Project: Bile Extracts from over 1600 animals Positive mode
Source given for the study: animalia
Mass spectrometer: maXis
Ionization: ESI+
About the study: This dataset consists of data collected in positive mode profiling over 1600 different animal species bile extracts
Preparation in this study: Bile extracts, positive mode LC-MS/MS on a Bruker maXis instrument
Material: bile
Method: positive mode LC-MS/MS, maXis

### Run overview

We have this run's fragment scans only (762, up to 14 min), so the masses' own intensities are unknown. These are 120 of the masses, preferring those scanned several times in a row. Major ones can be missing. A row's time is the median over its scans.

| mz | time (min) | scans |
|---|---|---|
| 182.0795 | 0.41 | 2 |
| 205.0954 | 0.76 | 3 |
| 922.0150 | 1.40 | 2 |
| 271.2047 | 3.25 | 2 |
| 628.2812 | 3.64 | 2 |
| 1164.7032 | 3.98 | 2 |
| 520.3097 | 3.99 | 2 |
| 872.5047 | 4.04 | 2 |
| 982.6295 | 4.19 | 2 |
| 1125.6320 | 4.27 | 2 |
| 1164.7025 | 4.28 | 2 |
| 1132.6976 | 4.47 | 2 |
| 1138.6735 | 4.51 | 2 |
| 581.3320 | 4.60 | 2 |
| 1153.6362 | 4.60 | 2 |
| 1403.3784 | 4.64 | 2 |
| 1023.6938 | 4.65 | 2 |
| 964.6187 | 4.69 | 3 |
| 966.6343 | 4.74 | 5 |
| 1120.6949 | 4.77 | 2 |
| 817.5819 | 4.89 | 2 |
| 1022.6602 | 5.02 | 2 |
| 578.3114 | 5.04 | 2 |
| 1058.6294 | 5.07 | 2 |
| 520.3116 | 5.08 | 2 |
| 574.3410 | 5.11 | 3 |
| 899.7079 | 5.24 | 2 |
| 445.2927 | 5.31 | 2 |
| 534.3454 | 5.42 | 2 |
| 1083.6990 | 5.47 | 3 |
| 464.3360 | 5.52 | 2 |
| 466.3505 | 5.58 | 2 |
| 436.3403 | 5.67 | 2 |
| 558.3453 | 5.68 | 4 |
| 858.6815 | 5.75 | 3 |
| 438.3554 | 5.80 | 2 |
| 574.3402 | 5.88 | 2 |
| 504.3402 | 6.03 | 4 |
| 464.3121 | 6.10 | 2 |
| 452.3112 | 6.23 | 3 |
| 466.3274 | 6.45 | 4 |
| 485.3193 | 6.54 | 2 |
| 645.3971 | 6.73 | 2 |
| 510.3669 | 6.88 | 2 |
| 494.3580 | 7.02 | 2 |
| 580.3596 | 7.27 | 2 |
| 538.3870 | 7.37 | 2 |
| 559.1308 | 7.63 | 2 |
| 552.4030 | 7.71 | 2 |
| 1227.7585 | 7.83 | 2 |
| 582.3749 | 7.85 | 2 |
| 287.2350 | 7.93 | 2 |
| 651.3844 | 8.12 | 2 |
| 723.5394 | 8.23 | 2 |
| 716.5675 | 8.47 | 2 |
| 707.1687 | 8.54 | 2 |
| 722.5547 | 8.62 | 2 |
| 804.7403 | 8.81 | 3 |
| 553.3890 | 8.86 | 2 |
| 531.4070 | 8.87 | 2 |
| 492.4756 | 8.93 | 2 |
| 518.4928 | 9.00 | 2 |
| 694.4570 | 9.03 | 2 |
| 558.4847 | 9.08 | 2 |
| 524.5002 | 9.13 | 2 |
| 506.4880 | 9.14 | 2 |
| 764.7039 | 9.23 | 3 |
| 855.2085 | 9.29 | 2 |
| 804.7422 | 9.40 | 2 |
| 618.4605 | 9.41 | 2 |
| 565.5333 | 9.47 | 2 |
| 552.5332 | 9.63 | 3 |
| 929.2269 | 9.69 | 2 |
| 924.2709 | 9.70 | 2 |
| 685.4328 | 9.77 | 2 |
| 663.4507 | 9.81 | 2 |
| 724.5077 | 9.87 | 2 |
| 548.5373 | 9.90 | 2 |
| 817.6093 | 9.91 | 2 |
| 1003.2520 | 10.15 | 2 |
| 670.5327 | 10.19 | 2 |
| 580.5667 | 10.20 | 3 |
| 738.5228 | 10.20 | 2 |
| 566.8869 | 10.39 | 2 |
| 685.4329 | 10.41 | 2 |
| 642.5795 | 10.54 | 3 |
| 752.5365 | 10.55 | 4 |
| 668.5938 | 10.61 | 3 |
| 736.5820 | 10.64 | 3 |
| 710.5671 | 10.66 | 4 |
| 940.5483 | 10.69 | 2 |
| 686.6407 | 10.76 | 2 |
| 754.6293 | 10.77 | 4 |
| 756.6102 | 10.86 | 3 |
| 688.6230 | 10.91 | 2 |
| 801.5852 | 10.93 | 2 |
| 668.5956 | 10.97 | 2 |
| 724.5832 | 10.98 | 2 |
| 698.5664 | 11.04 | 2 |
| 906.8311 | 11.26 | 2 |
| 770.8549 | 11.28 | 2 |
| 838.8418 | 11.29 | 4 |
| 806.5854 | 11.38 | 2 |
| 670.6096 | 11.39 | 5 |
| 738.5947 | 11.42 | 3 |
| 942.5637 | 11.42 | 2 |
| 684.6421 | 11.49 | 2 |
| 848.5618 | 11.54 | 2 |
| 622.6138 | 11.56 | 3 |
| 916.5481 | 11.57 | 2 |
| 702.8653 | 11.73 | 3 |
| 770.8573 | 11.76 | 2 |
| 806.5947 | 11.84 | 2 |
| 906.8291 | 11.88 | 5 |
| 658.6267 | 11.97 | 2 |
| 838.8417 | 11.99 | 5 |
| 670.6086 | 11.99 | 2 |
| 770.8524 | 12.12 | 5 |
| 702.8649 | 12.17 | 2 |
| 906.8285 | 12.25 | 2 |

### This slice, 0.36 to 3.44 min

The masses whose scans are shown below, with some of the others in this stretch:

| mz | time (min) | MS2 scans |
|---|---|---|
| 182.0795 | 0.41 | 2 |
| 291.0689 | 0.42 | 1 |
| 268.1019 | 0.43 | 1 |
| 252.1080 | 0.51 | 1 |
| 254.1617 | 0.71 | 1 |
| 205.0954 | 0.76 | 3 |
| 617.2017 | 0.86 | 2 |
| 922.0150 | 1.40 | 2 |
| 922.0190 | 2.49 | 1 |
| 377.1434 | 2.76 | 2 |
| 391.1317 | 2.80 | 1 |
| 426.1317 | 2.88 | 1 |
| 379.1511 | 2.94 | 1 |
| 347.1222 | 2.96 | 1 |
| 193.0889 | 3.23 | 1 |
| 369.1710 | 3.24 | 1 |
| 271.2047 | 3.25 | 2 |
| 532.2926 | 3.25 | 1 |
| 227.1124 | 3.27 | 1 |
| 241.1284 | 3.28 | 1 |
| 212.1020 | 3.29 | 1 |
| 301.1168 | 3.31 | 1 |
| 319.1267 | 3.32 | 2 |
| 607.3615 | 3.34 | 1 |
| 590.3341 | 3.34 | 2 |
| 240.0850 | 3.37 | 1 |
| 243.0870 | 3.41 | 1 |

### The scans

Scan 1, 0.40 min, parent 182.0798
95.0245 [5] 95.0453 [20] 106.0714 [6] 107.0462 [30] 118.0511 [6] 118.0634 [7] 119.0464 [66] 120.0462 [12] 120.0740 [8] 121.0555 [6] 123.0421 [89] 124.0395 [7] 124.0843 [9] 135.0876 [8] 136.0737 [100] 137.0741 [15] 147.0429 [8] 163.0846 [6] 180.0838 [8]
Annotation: C9H12NO3+; most likely C9H11NO3 as [M+H]+. No structure assigned. This scan alone may not settle the call.
Annotated peaks:
118.0634 = C8H8N+ (loss of CH2O2 + H2O)
123.0421 = C7H7O2+ (loss of C2H5NO)
124.0395 = C6H6NO2+ (loss of C3H6O)
136.0737 = C8H10NO+ (loss of CH2O2)
147.0429 = C9H7O2+ (loss of H2O + NH3)
Chance of each structure for C9H11NO3 [M+H]+:
0.25 Tyrosine, NC(Cc1ccc(O)cc1)C(=O)O
0.06 o-Tyrosine, NC(Cc1ccccc1O)C(=O)O
0.03 3-Hydroxyphenylalanine, NC(Cc1cccc(O)c1)C(=O)O
0.66 none of these

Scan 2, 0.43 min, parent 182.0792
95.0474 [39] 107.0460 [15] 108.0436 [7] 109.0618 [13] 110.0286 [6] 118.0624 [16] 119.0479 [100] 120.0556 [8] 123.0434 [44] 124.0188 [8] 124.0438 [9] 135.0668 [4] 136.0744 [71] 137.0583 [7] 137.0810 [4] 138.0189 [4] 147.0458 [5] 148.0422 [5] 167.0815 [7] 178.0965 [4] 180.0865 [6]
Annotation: C9H11NO3, seen as [M+H]+; assigned to Tyrosine, NC(Cc1ccc(O)cc1)C(=O)O. Class: Carboxylic acids and derivatives.
Annotated peaks:
95.0474 = C6H7O+ (piece *c1ccc(O)cc1)
108.0436 = C6H6NO+ (loss of C3H6O2)
119.0479 = C8H7O+ (loss of CH5NO2)
123.0434 = C7H7O2+ (loss of C2H5NO)
136.0744 = C8H10NO+ tyrosine immonium
137.0583 = C8H9O2+ (loss of CH3NO)
138.0189 = C6H4NO3+ (loss of C3H8)
Chance of each structure for C9H11NO3 [M+H]+:
0.94 Tyrosine, NC(Cc1ccc(O)cc1)C(=O)O
0.06 none of these

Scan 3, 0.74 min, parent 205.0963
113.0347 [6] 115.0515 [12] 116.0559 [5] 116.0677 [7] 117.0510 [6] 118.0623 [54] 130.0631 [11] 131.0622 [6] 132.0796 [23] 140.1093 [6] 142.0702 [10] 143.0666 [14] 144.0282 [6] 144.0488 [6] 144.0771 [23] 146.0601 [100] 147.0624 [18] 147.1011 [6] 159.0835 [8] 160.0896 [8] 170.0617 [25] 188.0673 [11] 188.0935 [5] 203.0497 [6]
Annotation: The ion is C11H13N2O2+. This scan alone may not settle the call.

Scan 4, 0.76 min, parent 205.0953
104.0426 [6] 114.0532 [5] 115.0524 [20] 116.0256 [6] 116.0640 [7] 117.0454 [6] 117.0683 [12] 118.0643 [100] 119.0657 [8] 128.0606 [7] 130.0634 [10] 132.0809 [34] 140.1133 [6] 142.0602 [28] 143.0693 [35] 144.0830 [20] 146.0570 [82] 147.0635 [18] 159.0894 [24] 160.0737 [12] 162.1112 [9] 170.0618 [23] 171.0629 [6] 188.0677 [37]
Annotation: C11H13N2O2+; most likely C11H12N2O2 as [M+H]+. No structure assigned. Class: Indoles and derivatives.
Annotated peaks:
114.0532 = C5H8NO2+ (loss of C6H5N)
115.0524 = C9H7+ (loss of C2H6N2O2)
117.0454 = C7H5N2+ (loss of C4H8O2)
117.0683 = C9H9+ (loss of C2H4N2O2)
118.0643 = C8H8N+ (loss of C3H5NO2)
130.0634 = C9H8N+ (loss of C2H5NO2)
132.0809 = C9H10N+ (loss of C2H3NO2)
159.0894 = C10H11N2+ (loss of CH2O2)
160.0737 = C10H10NO+ (loss of CH3NO)
188.0677 = C11H10NO2+ (loss of NH3)

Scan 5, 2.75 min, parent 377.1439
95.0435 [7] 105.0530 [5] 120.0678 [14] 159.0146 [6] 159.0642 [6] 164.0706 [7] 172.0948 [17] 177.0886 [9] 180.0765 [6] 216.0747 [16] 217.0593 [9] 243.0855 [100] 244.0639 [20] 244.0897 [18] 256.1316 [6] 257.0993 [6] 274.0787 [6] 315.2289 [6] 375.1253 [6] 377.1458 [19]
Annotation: [M+H]+ of C17H20N4O6, probably Riboflavin, Cc1cc2nc3c(=O)[nH]c(=O)nc-3n(CC(O)C(O)C(O)CO)c2cc1C. Class: Pteridines and derivatives.
Annotated peaks:
105.0530 = C4H9O3+
164.0706 = C9H10NO2+
172.0948 = C8H14NO3+
180.0765 = C8H10N3O2+ (loss of C9H11NO4)
216.0747 = C11H10N3O2+ (loss of C6H11NO4)
217.0593 = C11H9N2O3+ (loss of C6H12N2O3)
256.1316 = C16H18NO2+ (loss of CH3N3O4)
274.0787 = C13H12N3O4+ (loss of C4H9NO2)
377.1458 = C17H21N4O6+ (precursor)
Chance of each structure for C17H20N4O6 [M+H]+:
0.80 Riboflavin, Cc1cc2nc3c(=O)[nH]c(=O)nc-3n(CC(O)C(O)C(O)CO)c2cc1C
0.05 Cc1cc2nc3[nH]c(=O)n(CC(O)C(O)C(O)CO)c(=O)c3nc2cc1C
0.04 Cc1cc2nc(-c3nnco3)c(=O)n(CC(O)C(O)C(O)CO)c2cc1C
0.11 none of these

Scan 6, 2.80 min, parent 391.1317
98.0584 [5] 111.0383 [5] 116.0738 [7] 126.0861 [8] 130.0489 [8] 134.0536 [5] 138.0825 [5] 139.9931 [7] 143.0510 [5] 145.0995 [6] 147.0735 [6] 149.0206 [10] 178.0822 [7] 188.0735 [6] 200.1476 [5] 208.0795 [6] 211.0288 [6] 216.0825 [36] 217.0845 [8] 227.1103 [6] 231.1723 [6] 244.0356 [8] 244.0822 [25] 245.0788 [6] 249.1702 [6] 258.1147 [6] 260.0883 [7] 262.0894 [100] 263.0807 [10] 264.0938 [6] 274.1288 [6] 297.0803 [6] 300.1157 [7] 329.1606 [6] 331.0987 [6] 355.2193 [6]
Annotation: Ranked ion formulas (unconfirmed): C19H23N2O5S+, score 0.23. Losses from the precursor: C5H7NO3 to 262.0894.

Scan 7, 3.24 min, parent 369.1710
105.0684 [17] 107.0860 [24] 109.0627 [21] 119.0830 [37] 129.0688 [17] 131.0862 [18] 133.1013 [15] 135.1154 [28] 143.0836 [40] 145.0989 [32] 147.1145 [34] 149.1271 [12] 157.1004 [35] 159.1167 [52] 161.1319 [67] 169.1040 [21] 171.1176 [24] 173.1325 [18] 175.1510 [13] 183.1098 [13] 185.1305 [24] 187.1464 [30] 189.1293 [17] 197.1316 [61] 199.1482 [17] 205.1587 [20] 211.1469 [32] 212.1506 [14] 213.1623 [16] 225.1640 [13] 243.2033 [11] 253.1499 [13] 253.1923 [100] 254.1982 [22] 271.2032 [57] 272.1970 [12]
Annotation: C19H29O5S+; most likely C19H28O5S as [M+H]+. No structure assigned. Class: Steroids and steroid derivatives.
Annotated peaks:
105.0684 = C8H9+
107.0860 = C8H11+
109.0627 = C7H9O+
119.0830 = C9H11+
129.0688 = C10H9+
131.0862 = C10H11+
133.1013 = C10H13+
135.1154 = C10H15+
143.0836 = C11H11+
145.0989 = C11H13+
147.1145 = C11H15+
157.1004 = C12H13+
159.1167 = C12H15+
161.1319 = C12H17+
169.1040 = C10H17S+
173.1325 = C13H17+ (loss of C6H12O5S)
175.1510 = C10H23S+ (loss of C9H6O5)
185.1305 = C14H17+ (loss of C5H12O5S)
187.1464 = C14H19+ (loss of C5H10O5S)
189.1293 = C10H21OS+ (loss of C9H8O4)
197.1316 = C15H17+
211.1469 = C16H19+
213.1623 = C16H21+ (loss of C3H8O5S)
271.2032 = C19H27O+ (loss of H2O4S)
Chance of each structure for C19H28O5S [M+H]+:
0.42 dehydroepiandrosterone sulfate, CC12CCC3C(CC=C4CC(OS(=O)(=O)O)CCC43C)C1CCC2=O
0.15 CC1CC2C(CC=C3CC(OS(=O)(=O)O)CCC32C)C2CCC(=O)C12
0.05 CC12CCCCC1=CCC1C2CCC2(COS(=O)(=O)O)C(=O)CCC12
0.38 none of these

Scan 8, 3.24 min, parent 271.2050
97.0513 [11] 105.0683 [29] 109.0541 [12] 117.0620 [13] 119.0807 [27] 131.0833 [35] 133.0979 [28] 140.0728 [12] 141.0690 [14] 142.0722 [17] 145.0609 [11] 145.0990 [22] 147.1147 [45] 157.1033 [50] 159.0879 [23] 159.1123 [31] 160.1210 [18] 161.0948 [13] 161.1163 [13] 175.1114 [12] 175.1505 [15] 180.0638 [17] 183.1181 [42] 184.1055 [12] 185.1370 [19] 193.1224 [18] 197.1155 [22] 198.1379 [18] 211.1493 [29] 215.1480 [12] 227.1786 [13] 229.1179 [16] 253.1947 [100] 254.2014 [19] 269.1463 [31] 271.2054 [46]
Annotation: Ion formula probably C19H27O+.

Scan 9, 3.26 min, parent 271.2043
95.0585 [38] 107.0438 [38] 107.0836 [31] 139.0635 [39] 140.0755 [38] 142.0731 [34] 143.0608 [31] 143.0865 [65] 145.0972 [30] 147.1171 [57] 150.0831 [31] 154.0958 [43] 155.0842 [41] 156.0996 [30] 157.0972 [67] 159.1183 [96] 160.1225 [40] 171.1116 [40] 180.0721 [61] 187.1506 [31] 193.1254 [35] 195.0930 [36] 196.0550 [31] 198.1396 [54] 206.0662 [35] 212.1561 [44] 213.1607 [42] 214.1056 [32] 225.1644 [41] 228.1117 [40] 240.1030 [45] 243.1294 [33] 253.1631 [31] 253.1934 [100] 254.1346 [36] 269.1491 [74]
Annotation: Ion formula probably C19H27O+.

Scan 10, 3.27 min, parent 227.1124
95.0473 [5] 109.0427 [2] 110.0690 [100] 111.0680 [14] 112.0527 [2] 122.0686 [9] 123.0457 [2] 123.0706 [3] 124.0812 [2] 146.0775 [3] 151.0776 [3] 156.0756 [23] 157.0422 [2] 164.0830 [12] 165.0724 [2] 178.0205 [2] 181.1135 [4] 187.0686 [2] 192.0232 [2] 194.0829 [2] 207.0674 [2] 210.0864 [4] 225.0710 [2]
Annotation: Level 3: C9H14N4O3 | [M+H]+ | Carnosine or isomer | NCCC(=O)NC(Cc1cnc[nH]1)C(=O)O. (Organic acids and derivatives / Peptidomimetics).
Annotated peaks:
110.0690 = C5H8N3+ (loss of C4H7NO3)
156.0756 = C6H10N3O2+ (loss of C3H5NO)
210.0864 = C9H12N3O3+ (loss of NH3)

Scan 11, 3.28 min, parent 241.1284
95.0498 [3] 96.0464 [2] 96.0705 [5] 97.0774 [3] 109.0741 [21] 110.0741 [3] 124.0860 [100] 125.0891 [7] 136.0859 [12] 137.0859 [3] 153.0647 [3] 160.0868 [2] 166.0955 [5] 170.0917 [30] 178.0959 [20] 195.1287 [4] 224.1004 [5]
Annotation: C10H17N4O3+; most likely C10H16N4O3 as [M+H]+. No structure assigned. Class: Peptidomimetics.
Annotated peaks:
109.0741 = C6H9N2+ (loss of C4H8N2O3)
124.0860 = C6H10N3+ (loss of C4H7NO3)
136.0859 = C7H10N3+ (loss of C3H7NO3)
166.0955 = C8H12N3O+ (loss of C2H5NO2)
170.0917 = C7H12N3O2+ (loss of C3H5NO)
178.0959 = C9H12N3O+ (loss of CH5NO2)
224.1004 = C10H14N3O3+ (loss of NH3)
Chance of each structure for C10H16N4O3 [M+H]+:
0.21 Balenine, Cn1cnc(CC(NC(=O)CCN)C(=O)O)c1
0.79 none of these

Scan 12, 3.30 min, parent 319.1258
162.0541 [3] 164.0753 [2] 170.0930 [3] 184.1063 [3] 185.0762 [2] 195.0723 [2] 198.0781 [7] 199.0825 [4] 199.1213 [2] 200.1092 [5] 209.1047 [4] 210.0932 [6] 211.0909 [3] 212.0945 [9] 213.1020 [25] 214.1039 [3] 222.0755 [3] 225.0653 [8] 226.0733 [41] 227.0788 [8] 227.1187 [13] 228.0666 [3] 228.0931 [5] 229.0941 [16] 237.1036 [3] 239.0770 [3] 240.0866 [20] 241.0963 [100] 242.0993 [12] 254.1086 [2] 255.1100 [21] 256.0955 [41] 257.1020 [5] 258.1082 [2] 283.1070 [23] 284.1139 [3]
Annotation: C16H19N2O5+; most likely C16H18N2O5 as [M+H]+. No structure assigned.
Annotated peaks:
209.1047 = C14H13N2+ (loss of C2H6O5)
213.1020 = C13H13N2O+ (loss of C3H6O4)
225.0653 = C13H9N2O2+
227.1187 = C14H15N2O+ (loss of C2H4O4)
229.0941 = C13H13N2O2+ (loss of C3H6O3)
240.0866 = C11H14NO5+ (loss of C5H5N)
241.0963 = C14H13N2O2+ (loss of C2H6O3)
255.1100 = C15H15N2O2+ (loss of CH2O2 + H2O)
256.0955 = C15H14NO3+ (loss of CH5NO2)
283.1070 = C16H15N2O3+ (loss of 2 H2O)
Chance of each structure for C16H18N2O5 [M+H]+:
0.10 C=CC1=C(C)C(O)(C=C2NC(=O)C(CCC(=O)O)=C2C)NC1=O
0.08 C=CC1=C(C)C(=O)NC1(O)C=C1NC(=O)C(CCC(=O)O)=C1C
0.05 C=CC1=C(C)C(=O)NC1=CC1(O)NC(=O)C(CCC(=O)O)=C1C
0.77 none of these

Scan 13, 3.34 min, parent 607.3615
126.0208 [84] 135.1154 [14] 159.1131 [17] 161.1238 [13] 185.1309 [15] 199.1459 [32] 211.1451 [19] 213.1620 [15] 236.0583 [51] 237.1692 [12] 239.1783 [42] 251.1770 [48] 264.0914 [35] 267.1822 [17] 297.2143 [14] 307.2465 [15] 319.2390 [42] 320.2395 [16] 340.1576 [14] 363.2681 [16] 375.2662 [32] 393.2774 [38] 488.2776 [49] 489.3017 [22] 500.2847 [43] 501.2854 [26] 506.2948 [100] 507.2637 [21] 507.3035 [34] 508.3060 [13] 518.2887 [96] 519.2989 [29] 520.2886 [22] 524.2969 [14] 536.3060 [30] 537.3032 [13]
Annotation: Ion formula probably C29H55N2O9S+. Another ion of the same compound would help confirm this.
Annotated peaks:
126.0208 = C2H8NO3S+
135.1154 = C10H15+
159.1131 = C7H15N2O2+
185.1309 = C14H17+
199.1459 = C15H19+
213.1620 = C16H21+
236.0583 = C8H14NO5S+
237.1692 = C11H25O5+
239.1783 = C18H23+
267.1822 = C18H23N2+
297.2143 = C16H29N2O3+
340.1576 = C13H26NO9+
375.2662 = C19H39N2O3S+
489.3017 = C25H45O9+ (loss of C4H10N2S)
506.2948 = C28H44NO5S+
507.2637 = C24H43O9S+ (loss of C5H12N2)
518.2887 = C29H44NO5S+
519.2989 = C26H47O8S+ (loss of C3H8N2O)
520.2886 = C25H46NO8S+ (loss of C4H9NO)
524.2969 = C28H46NO6S+
536.3060 = C29H46NO6S+
537.3032 = C26H49O9S+ (loss of C3H6N2)

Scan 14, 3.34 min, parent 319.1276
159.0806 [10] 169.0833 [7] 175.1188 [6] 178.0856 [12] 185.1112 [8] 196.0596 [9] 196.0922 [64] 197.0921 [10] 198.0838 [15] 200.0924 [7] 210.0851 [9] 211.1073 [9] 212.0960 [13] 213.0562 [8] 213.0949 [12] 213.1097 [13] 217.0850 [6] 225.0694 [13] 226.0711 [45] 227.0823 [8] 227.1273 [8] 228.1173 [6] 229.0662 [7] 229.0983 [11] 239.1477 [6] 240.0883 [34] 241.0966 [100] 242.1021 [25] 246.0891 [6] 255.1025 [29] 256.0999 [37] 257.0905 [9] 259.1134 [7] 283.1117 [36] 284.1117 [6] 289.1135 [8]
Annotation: Ion formula probably C16H19N2O5+. Another ion of the same compound would help confirm this.

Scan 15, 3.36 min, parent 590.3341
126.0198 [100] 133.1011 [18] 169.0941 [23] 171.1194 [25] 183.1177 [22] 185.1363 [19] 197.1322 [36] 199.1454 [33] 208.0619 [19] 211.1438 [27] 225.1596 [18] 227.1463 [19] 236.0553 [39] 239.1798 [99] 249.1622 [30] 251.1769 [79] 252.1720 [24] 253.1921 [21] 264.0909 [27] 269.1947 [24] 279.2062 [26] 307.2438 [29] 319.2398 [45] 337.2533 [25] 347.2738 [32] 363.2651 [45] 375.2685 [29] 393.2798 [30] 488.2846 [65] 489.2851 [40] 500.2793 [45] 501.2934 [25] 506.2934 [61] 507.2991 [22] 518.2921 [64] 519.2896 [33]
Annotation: C29H52NO9S+; most likely C29H51NO9S as [M+H]+. No structure assigned.
Annotated peaks:
126.0198 = C2H8NO3S+
133.1011 = C10H13+
171.1194 = C10H19S+
185.1363 = C11H21S+
197.1322 = C15H17+
199.1454 = C15H19+
208.0619 = C7H14NO4S+
227.1463 = C13H23OS+
249.1622 = C19H21+
251.1769 = C19H23+
252.1720 = C18H22N+
253.1921 = C19H25+
279.2062 = C21H27+
363.2651 = C26H35O+
506.2934 = C28H44NO5S+
518.2921 = C29H44NO5S+
519.2896 = C26H47O8S+ (loss of C3H5NO)

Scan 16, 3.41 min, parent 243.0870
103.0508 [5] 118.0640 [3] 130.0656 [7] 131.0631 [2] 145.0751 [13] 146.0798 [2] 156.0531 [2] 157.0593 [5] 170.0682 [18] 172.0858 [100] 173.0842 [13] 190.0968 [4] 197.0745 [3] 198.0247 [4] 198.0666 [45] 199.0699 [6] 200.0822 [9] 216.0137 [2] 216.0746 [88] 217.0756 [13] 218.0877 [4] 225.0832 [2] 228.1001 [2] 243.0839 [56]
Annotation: [M+H]+ of lumichrome (C12H10N4O2); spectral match. Cc1cc2nc3[nH]c(=O)[nH]c(=O)c3nc2cc1C. Belongs to Organoheterocyclic compounds > Pteridines and derivatives.
Annotated peaks:
118.0640 = C8H8N+ (loss of C4H3N3O2)
130.0656 = C9H8N+ (loss of C3H3N3O2)
145.0751 = C9H9N2+ (loss of C3H2N2O2)
172.0858 = C10H10N3+ (loss of C2HNO2)
198.0666 = C11H8N3O+ (loss of CH3NO)
200.0822 = C11H10N3O+ (loss of HNCO)
216.0746 = C11H10N3O2+ (loss of HCN)
243.0839 = C12H11N4O2+ (precursor)

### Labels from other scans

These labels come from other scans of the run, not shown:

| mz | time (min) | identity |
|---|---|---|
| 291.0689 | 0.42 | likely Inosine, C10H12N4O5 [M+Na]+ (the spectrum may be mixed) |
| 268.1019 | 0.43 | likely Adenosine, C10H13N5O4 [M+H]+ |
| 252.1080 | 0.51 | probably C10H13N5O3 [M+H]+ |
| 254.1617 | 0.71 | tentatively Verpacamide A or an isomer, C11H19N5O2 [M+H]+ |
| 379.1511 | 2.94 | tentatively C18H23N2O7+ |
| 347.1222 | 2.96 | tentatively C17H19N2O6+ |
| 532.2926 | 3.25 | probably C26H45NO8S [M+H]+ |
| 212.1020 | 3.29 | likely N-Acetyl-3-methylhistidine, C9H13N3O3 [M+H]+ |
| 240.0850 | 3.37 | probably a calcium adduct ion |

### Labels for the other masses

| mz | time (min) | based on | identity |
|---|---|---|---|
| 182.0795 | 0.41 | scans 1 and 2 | Tyrosine, C9H11NO3 [M+H]+ |
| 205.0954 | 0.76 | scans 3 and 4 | probably C11H12N2O2 [M+H]+ |
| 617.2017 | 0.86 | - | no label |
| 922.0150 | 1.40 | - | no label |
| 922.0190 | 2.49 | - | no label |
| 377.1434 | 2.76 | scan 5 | likely Riboflavin, C17H20N4O6 [M+H]+ |
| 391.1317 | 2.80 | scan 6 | no label |
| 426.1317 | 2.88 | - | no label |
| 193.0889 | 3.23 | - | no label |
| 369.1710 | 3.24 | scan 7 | probably C19H28O5S [M+H]+ |
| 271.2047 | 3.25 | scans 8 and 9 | tentatively C19H27O+ |
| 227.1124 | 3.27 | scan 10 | tentatively Carnosine or an isomer, C9H14N4O3 [M+H]+ |
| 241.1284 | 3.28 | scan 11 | probably C10H16N4O3 [M+H]+ |
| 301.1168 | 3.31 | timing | probably [M+H-H2O]+ of the molecule that gives 319.1267 (C16H18N2O5) |
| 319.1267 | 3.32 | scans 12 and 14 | probably C16H18N2O5 [M+H]+ |
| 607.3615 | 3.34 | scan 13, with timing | probably [M+NH4]+ of the molecule that gives 590.3341 (C29H51NO9S) |
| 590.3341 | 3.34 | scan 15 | probably C29H51NO9S [M+H]+ |
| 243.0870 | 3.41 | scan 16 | putatively lumichrome, C12H10N4O2 [M+H]+ |

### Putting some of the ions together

- At 3.32 min, 2 masses probably come from one molecule, C16H18N2O5: 319.1267 [M+H]+ and 301.1168 [M+H-H2O]+.
- At 3.34 min, 2 masses probably come from one molecule, C29H51NO9S: 590.3341 [M+H]+ and 607.3615 [M+NH4]+.